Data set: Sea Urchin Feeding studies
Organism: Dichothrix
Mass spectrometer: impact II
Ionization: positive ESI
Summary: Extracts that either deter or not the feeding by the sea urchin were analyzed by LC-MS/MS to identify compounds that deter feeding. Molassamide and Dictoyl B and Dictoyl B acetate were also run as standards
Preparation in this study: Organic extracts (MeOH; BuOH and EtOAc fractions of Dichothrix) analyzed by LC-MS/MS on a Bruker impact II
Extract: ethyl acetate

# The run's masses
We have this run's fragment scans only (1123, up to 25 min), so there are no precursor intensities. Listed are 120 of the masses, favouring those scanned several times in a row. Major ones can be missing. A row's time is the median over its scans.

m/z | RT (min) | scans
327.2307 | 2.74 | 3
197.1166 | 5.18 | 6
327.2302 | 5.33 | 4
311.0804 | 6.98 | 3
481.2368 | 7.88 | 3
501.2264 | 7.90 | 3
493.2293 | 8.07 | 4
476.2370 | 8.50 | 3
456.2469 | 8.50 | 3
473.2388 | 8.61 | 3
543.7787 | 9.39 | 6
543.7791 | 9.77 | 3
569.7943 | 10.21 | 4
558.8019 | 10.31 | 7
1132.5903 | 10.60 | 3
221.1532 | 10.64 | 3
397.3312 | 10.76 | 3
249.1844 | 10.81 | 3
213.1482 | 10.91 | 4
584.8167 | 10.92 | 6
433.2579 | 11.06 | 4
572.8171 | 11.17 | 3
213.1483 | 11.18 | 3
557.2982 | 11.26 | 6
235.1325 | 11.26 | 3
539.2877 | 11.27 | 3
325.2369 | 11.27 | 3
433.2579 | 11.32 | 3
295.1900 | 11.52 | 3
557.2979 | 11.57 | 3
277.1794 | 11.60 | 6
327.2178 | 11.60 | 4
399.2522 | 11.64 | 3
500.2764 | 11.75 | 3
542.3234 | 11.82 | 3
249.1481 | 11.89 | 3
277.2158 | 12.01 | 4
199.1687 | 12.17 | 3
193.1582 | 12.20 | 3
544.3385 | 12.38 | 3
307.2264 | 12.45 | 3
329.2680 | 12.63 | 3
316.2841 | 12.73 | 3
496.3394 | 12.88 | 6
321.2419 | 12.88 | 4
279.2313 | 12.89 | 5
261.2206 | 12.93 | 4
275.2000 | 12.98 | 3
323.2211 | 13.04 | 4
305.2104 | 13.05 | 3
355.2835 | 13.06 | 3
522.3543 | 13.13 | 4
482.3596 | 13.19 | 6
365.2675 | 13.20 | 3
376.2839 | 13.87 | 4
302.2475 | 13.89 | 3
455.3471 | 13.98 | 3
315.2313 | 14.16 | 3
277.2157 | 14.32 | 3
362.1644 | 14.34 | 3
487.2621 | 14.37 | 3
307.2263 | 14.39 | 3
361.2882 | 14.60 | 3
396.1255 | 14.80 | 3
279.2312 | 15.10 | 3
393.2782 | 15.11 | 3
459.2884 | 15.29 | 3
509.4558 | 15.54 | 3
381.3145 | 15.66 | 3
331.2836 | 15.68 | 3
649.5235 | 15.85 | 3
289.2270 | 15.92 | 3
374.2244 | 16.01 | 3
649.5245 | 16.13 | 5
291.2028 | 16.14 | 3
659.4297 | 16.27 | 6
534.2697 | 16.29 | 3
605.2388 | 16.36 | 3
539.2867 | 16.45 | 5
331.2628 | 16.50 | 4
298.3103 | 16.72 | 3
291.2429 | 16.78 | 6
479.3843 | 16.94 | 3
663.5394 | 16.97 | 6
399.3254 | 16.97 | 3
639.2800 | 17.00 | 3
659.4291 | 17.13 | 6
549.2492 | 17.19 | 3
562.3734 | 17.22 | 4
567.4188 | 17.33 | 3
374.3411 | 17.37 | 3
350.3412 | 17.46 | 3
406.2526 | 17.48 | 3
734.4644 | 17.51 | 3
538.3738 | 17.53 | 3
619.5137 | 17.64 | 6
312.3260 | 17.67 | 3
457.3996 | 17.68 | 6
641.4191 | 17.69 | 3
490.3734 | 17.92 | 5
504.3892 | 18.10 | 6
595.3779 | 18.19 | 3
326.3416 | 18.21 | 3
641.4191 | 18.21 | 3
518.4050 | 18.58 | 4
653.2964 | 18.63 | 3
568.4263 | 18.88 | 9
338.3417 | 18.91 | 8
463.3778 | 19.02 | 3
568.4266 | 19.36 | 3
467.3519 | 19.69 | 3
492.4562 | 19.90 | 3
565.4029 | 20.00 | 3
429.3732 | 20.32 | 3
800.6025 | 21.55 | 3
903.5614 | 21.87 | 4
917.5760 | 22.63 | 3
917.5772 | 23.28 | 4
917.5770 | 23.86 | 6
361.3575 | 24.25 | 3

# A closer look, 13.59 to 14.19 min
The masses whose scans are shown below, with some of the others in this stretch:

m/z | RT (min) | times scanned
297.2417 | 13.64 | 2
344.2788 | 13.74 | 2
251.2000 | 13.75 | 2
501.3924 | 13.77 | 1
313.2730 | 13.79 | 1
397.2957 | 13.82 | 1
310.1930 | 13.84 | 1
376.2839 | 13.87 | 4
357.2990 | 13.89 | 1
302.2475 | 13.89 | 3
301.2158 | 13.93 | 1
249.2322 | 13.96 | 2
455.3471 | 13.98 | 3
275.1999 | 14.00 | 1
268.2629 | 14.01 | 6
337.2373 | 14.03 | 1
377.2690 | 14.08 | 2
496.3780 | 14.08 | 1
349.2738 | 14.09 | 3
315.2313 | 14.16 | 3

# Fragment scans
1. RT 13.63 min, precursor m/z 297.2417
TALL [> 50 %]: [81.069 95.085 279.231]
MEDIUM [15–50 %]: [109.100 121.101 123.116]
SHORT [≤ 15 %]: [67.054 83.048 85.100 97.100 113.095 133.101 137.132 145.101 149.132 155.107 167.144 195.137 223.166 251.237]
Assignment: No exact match. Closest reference: FA 14:1 ([M+H-H2O]+ 209.1900), shifted by +88.0524 (+C4H8O2). Ion formula C18H33O3+. Treat the relationship as a lead only.
Fragment ions: 279.231 C18H31O2+ (loss of H2O) | 195.137 C12H19O2+ | 149.132 C11H17+ | 137.132 C10H17+ | 123.116 C9H15+ | 121.101 C9H13+ | 113.095 C7H13O+ | 109.100 C8H13+ | 97.100 C7H13+ | 95.085 C7H11+ | 85.100 C6H13+ | 83.048 C5H7O+ | 81.069 C6H9+

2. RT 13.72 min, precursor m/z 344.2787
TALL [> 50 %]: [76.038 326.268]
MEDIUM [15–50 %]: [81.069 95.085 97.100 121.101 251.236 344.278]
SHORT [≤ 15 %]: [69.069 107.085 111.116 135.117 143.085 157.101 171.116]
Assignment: The ion is C19H38NO4+. Confidence 1.00.
Fragment ions: 344.278 C19H38NO4+ precursor | 326.268 C19H36NO3+ (loss of H2O) | 251.236 C17H31O+ (loss of C2H7NO3) | 157.101 C12H13+ | 143.085 C11H11+ | 135.117 C10H15+ | 121.101 C9H13+ | 111.116 C8H15+ | 107.085 C8H11+ | 97.100 C7H13+ | 95.085 C7H11+ | 81.069 C6H9+ | 76.038 C2H6NO2+ | 69.069 C5H9+

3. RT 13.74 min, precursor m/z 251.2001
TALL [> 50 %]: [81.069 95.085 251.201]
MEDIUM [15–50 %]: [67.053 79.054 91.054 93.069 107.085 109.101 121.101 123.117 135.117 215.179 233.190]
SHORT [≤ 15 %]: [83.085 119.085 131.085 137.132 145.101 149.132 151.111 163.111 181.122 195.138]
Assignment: The ion is C16H27O2+. Confidence 1.00.
Fragment ions: 251.201 C16H27O2+ precursor | 215.179 C16H23+ (loss of 2 H2O) | 195.138 C12H19O2+ (loss of C4H8) | 181.122 C11H17O2+ (loss of C5H10) | 163.111 C11H15O+ (loss of C5H12O) | 149.132 C11H17+ | 137.132 C10H17+ | 135.117 C10H15+ | 131.085 C10H11+ | 123.117 C9H15+ | 121.101 C9H13+ | 119.085 C9H11+ | 109.101 C8H13+ | 107.085 C8H11+ | 95.085 C7H11+ | 93.069 C7H9+ | 91.054 C7H7+ | 83.085 C6H11+ | 81.069 C6H9+ | 79.054 C6H7+ | 67.053 C5H7+

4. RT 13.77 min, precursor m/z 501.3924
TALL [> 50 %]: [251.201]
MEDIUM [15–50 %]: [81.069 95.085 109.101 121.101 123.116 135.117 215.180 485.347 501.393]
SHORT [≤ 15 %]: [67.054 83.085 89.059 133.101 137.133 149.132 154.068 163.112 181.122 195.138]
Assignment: Best ion formula, uncertain: C32H53O4+. Confidence 0.76.
Fragment ions: 501.393 C32H53O4+ precursor | 251.201 C16H27O2+ | 195.138 C12H19O2+ | 181.122 C11H17O2+ | 163.112 C11H15O+ | 149.132 C11H17+ | 137.133 C10H17+ | 135.117 C10H15+ | 133.101 C10H13+ | 123.116 C9H15+ | 121.101 C9H13+ | 109.101 C8H13+ | 95.085 C7H11+ | 83.085 C6H11+ | 81.069 C6H9+ | 67.054 C5H7+

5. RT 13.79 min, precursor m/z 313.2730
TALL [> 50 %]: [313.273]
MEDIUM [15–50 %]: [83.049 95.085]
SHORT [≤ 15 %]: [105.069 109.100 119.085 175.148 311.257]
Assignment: Best ion formula, uncertain: C19H37O3+. Confidence 0.74.
Possible structures for C19H36O3 [M+H]+ (probability): Methyl 12-oxooctadecanoate, CCCCCCC(=O)CCCCCCCCCCC(=O)OC (0.08) | 5-[(1S)-1-hydroxyhexyl]-2-non-8-enyloxolan-3-ol, C=CCCCCCCCC1OC(C(O)CCCCC)CC1O (0.07) | none of these (0.85)
Fragment ions: 313.273 C19H37O3+ precursor | 119.085 C9H11+ | 109.100 C8H13+ | 105.069 C8H9+ | 95.085 C7H11+ | 83.049 C5H7O+

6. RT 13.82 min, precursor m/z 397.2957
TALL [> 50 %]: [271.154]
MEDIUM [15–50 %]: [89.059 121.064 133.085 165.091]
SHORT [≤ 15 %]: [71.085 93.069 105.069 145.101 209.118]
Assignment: Ion C23H41O5+, likely [M+H]+ of C23H40O5; structure open. Confidence 0.95.
Possible structures for C23H40O5 [M+H]+ (probability): CCCCCCC(C)(C)c1ccc(OCCOCCOCCOCCO)cc1 (0.25) | nonoxynol 4, CCCCCCCCCc1ccc(OCCOCCOCCOCCO)cc1 (0.19) | none of these (0.56)
Fragment ions: 271.154 C14H23O5+ | 165.091 C10H13O2+ | 145.101 C11H13+ | 121.064 C8H9O+ | 105.069 C8H9+ | 93.069 C7H9+ | 71.085 C5H11+

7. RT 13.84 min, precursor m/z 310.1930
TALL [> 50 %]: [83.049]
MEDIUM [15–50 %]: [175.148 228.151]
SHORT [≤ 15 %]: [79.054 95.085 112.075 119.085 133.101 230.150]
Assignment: Likely Janthielamide, CC(C)=CC(=O)NCCC(C)C=CCC(C)C=CC=CCl or a close isomer (C18H28ClNO, [M+H]+). Confidence 0.71. Likely class: Fatty Acyls.
Fragment ions: 228.151 C13H23ClN+ (loss of C5H6O) | 175.148 C13H19+ | 133.101 C10H13+ | 119.085 C9H11+ | 112.075 C6H10NO+ | 95.085 C7H11+ | 83.049 C5H7O+ | 79.054 C6H7+

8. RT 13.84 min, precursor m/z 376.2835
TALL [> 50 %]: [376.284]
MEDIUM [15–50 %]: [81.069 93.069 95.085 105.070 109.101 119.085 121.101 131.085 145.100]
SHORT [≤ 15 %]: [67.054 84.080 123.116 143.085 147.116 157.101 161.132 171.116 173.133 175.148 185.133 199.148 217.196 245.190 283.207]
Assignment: The ion is C23H38NO3+. Confidence 1.00.
Fragment ions: 376.284 C23H38NO3+ precursor | 245.190 C17H25O+ | 199.148 C15H19+ | 175.148 C13H19+ | 171.116 C13H15+ | 161.132 C12H17+ | 157.101 C12H13+ | 147.116 C11H15+ | 145.100 C11H13+ | 143.085 C11H11+ | 131.085 C10H11+ | 123.116 C9H15+ | 121.101 C9H13+ | 119.085 C9H11+ | 109.101 C8H13+ | 105.070 C8H9+ | 95.085 C7H11+ | 93.069 C7H9+ | 84.080 C5H10N+ | 81.069 C6H9+ | 67.054 C5H7+

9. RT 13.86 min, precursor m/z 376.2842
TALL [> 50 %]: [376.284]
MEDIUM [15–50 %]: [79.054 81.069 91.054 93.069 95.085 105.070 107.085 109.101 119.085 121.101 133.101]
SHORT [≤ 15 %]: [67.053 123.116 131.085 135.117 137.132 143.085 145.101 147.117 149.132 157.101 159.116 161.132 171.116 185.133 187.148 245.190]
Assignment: The ion is C23H38NO3+. Confidence 1.00.
Fragment ions: 376.284 C23H38NO3+ precursor | 245.190 C17H25O+ | 187.148 C14H19+ | 185.133 C14H17+ | 171.116 C13H15+ | 161.132 C12H17+ | 159.116 C12H15+ | 157.101 C12H13+ | 149.132 C11H17+ | 147.117 C11H15+ | 145.101 C11H13+ | 143.085 C11H11+ | 137.132 C10H17+ | 135.117 C10H15+ | 133.101 C10H13+ | 131.085 C10H11+ | 123.116 C9H15+ | 121.101 C9H13+ | 119.085 C9H11+ | 109.101 C8H13+ | 107.085 C8H11+ | 105.070 C8H9+ | 95.085 C7H11+ | 93.069 C7H9+ | 91.054 C7H7+ | 81.069 C6H9+ | 79.054 C6H7+ | 67.053 C5H7+

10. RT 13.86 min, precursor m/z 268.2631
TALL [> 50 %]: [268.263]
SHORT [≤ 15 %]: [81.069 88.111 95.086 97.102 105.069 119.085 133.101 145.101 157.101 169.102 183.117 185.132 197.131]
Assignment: Best ion formula, uncertain: C17H34NO+. Confidence 0.66.
Fragment ions: 268.263 C17H34NO+ precursor | 133.101 C10H13+ | 119.085 C9H11+ | 105.069 C8H9+ | 97.102 C7H13+ | 95.086 C7H11+ | 88.111 C5H14N+ | 81.069 C6H9+

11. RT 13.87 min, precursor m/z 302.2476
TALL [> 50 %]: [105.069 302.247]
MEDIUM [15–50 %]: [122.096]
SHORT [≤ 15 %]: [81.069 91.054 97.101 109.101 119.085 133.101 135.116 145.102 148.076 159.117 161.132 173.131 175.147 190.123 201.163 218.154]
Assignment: The ion is C20H32NO+. Confidence 1.00.
Fragment ions: 302.247 C20H32NO+ precursor | 190.123 C12H16NO+ | 159.117 C12H15+ | 148.076 C9H10NO+ | 145.102 C11H13+ | 133.101 C10H13+ | 122.096 C8H12N+ | 119.085 C9H11+ | 109.101 C8H13+ | 105.069 C8H9+ | 97.101 C7H13+ | 91.054 C7H7+ | 81.069 C6H9+

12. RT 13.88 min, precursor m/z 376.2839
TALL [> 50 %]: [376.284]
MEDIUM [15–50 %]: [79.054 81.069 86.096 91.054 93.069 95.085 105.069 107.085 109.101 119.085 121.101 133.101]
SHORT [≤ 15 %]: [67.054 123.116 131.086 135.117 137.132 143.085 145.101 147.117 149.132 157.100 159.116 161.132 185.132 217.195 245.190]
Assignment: Ion C23H38NO3+, likely [M+H]+ of C23H37NO3; structure open. Confidence 0.84. Likely class: Carboxylic acids and derivatives.
Fragment ions: 376.284 C23H38NO3+ precursor | 245.190 C17H25O+ | 217.195 C16H25+ | 185.132 C14H17+ | 161.132 C12H17+ | 159.116 C12H15+ | 157.100 C12H13+ | 149.132 C11H17+ | 147.117 C11H15+ | 145.101 C11H13+ | 143.085 C11H11+ | 137.132 C10H17+ | 135.117 C10H15+ | 133.101 C10H13+ | 131.086 C10H11+ | 123.116 C9H15+ | 121.101 C9H13+ | 119.085 C9H11+ | 109.101 C8H13+ | 107.085 C8H11+ | 105.069 C8H9+ | 95.085 C7H11+ | 93.069 C7H9+ | 91.054 C7H7+ | 86.096 C5H12N+ | 81.069 C6H9+ | 79.054 C6H7+ | 67.054 C5H7+

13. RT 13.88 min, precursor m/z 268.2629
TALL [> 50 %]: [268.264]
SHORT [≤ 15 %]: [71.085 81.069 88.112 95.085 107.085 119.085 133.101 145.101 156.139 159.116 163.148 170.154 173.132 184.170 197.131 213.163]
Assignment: Ion C17H34NO+, likely [M+H]+ of C17H33NO; structure open. Confidence 0.88.
Fragment ions: 268.264 C17H34NO+ precursor | 184.170 C11H22NO+ (loss of C6H12) | 170.154 C10H20NO+ (loss of C7H14) | 156.139 C9H18NO+ | 133.101 C10H13+ | 119.085 C9H11+ | 107.085 C8H11+ | 95.085 C7H11+ | 88.112 C5H14N+ | 81.069 C6H9+ | 71.085 C5H11+

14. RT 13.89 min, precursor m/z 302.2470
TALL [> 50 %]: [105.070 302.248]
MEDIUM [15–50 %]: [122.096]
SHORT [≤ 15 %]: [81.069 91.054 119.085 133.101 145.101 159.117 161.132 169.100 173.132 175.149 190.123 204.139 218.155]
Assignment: The ion is C20H32NO+. Confidence 1.00.
Fragment ions: 302.248 C20H32NO+ precursor | 190.123 C12H16NO+ | 173.132 C13H17+ | 159.117 C12H15+ | 145.101 C11H13+ | 133.101 C10H13+ | 122.096 C8H12N+ | 119.085 C9H11+ | 105.070 C8H9+ | 91.054 C7H7+ | 81.069 C6H9+

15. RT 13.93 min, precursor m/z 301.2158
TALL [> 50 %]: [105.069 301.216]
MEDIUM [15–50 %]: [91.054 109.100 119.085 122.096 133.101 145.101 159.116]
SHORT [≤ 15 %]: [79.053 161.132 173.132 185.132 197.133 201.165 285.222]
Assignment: The ion is C20H29O2+. Confidence 0.99.
Fragment ions: 301.216 C20H29O2+ precursor | 197.133 C15H17+ | 185.132 C14H17+ | 173.132 C13H17+ | 161.132 C12H17+ | 159.116 C12H15+ | 145.101 C11H13+ | 133.101 C10H13+ | 119.085 C9H11+ | 109.100 C8H13+ | 105.069 C8H9+ | 91.054 C7H7+ | 79.053 C6H7+

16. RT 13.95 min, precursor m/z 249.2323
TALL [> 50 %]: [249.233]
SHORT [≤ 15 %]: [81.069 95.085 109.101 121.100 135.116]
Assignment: The ion is C16H29N2+. Confidence 0.99.
Fragment ions: 249.233 C16H29N2+ precursor | 135.116 C10H15+ | 121.100 C9H13+ | 109.101 C8H13+ | 95.085 C7H11+ | 81.069 C6H9+

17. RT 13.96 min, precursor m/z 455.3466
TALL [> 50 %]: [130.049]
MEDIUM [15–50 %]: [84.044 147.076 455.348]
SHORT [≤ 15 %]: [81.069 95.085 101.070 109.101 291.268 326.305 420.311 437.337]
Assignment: Ion C25H47N2O5+, likely [M+H]+ of C25H46N2O5; structure open. Confidence 0.90.
Fragment ions: 455.348 C25H47N2O5+ precursor | 437.337 C25H45N2O4+ (loss of H2O) | 420.311 C25H42NO4+ (loss of H2O + NH3) | 291.268 C20H35O+ | 147.076 C5H11N2O3+ | 130.049 C5H8NO3+ | 101.070 C4H9N2O+ | 95.085 C7H11+ | 84.044 C4H6NO+

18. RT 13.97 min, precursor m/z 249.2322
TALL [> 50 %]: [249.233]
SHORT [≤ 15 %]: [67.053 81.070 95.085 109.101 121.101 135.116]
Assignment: The ion is C16H29N2+. Confidence 0.99.
Fragment ions: 249.233 C16H29N2+ precursor | 135.116 C10H15+ | 121.101 C9H13+ | 109.101 C8H13+ | 95.085 C7H11+ | 81.070 C6H9+ | 67.053 C5H7+

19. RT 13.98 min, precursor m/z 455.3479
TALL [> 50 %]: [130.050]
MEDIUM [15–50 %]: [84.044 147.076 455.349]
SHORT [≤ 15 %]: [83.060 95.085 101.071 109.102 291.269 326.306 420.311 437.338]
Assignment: Ion C25H47N2O5+, likely [M+H]+ of C25H46N2O5; structure open. Confidence 0.90. Likely class: Carboxylic acids and derivatives.
Fragment ions: 455.349 C25H47N2O5+ precursor | 437.338 C25H45N2O4+ (loss of H2O) | 420.311 C25H42NO4+ (loss of H2O + NH3) | 147.076 C5H11N2O3+ | 130.050 C5H8NO3+ | 101.071 C4H9N2O+ | 95.085 C7H11+ | 84.044 C4H6NO+

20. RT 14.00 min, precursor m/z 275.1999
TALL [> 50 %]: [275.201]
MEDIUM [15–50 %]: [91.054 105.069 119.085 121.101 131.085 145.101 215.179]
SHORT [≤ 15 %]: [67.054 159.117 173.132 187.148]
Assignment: The ion is C18H27O2+. Confidence 0.99.
Fragment ions: 275.201 C18H27O2+ precursor | 215.179 C16H23+ (loss of C2H4O2) | 187.148 C14H19+ (loss of C4H8O2) | 173.132 C13H17+ | 159.117 C12H15+ | 145.101 C11H13+ | 131.085 C10H11+ | 121.101 C9H13+ | 119.085 C9H11+ | 105.069 C8H9+ | 91.054 C7H7+ | 67.054 C5H7+

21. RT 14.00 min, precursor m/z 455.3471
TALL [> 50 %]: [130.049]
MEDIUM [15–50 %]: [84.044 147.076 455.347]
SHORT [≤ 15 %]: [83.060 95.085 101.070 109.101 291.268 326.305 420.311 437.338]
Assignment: Ion C25H47N2O5+, likely [M+H]+ of C25H46N2O5; structure open. Confidence 0.90.
Fragment ions: 455.347 C25H47N2O5+ precursor | 437.338 C25H45N2O4+ (loss of H2O) | 420.311 C25H42NO4+ (loss of H2O + NH3) | 291.268 C20H35O+ | 147.076 C5H11N2O3+ | 130.049 C5H8NO3+ | 101.070 C4H9N2O+ | 95.085 C7H11+ | 84.044 C4H6NO+

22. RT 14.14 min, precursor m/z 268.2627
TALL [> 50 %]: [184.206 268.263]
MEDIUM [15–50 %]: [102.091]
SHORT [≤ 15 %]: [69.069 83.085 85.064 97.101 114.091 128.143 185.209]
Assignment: Ion C17H34NO+, likely [M+H]+ of C17H33NO; structure open. Confidence 0.79.
Fragment ions: 268.263 C17H34NO+ precursor | 184.206 C12H26N+ (loss of C5H8O) | 114.091 C6H12NO+ | 102.091 C5H12NO+ | 97.101 C7H13+ | 85.064 C5H9O+ | 83.085 C6H11+ | 69.069 C5H9+

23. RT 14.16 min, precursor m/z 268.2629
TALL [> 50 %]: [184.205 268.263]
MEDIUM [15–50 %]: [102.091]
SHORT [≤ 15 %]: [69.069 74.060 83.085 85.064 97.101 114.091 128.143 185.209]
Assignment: Ion C17H34NO+, likely [M+H]+ of C17H33NO; structure open. Confidence 0.79.
Fragment ions: 268.263 C17H34NO+ precursor | 184.205 C12H26N+ (loss of C5H8O) | 114.091 C6H12NO+ | 102.091 C5H12NO+ | 97.101 C7H13+ | 85.064 C5H9O+ | 83.085 C6H11+ | 69.069 C5H9+

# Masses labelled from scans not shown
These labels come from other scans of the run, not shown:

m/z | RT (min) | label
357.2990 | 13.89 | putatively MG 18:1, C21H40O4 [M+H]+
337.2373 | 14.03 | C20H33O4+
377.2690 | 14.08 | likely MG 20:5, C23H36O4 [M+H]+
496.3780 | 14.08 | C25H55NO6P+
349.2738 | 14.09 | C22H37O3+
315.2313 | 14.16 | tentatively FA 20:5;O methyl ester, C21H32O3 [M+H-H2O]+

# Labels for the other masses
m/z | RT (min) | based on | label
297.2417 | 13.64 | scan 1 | C18H33O3+
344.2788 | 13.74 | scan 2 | C19H38NO4+
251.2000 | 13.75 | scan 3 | C16H27O2+
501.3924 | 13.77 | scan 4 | tentatively C32H53O4+
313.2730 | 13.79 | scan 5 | tentatively C19H37O3+
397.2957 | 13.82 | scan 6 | probably C23H40O5 [M+H]+
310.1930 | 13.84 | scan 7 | likely Janthielamide or an isomer, C18H28ClNO [M+H]+
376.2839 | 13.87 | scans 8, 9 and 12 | probably C23H37NO3 [M+H]+
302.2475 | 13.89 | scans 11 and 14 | C20H32NO+
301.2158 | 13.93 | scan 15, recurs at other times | C20H29O2+ (perhaps background, or a peak's tail)
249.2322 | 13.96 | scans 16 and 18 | C16H29N2+
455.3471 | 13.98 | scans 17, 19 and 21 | probably C25H46N2O5 [M+H]+
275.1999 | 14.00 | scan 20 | C18H27O2+
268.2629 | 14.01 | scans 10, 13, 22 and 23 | probably C17H33NO [M+H]+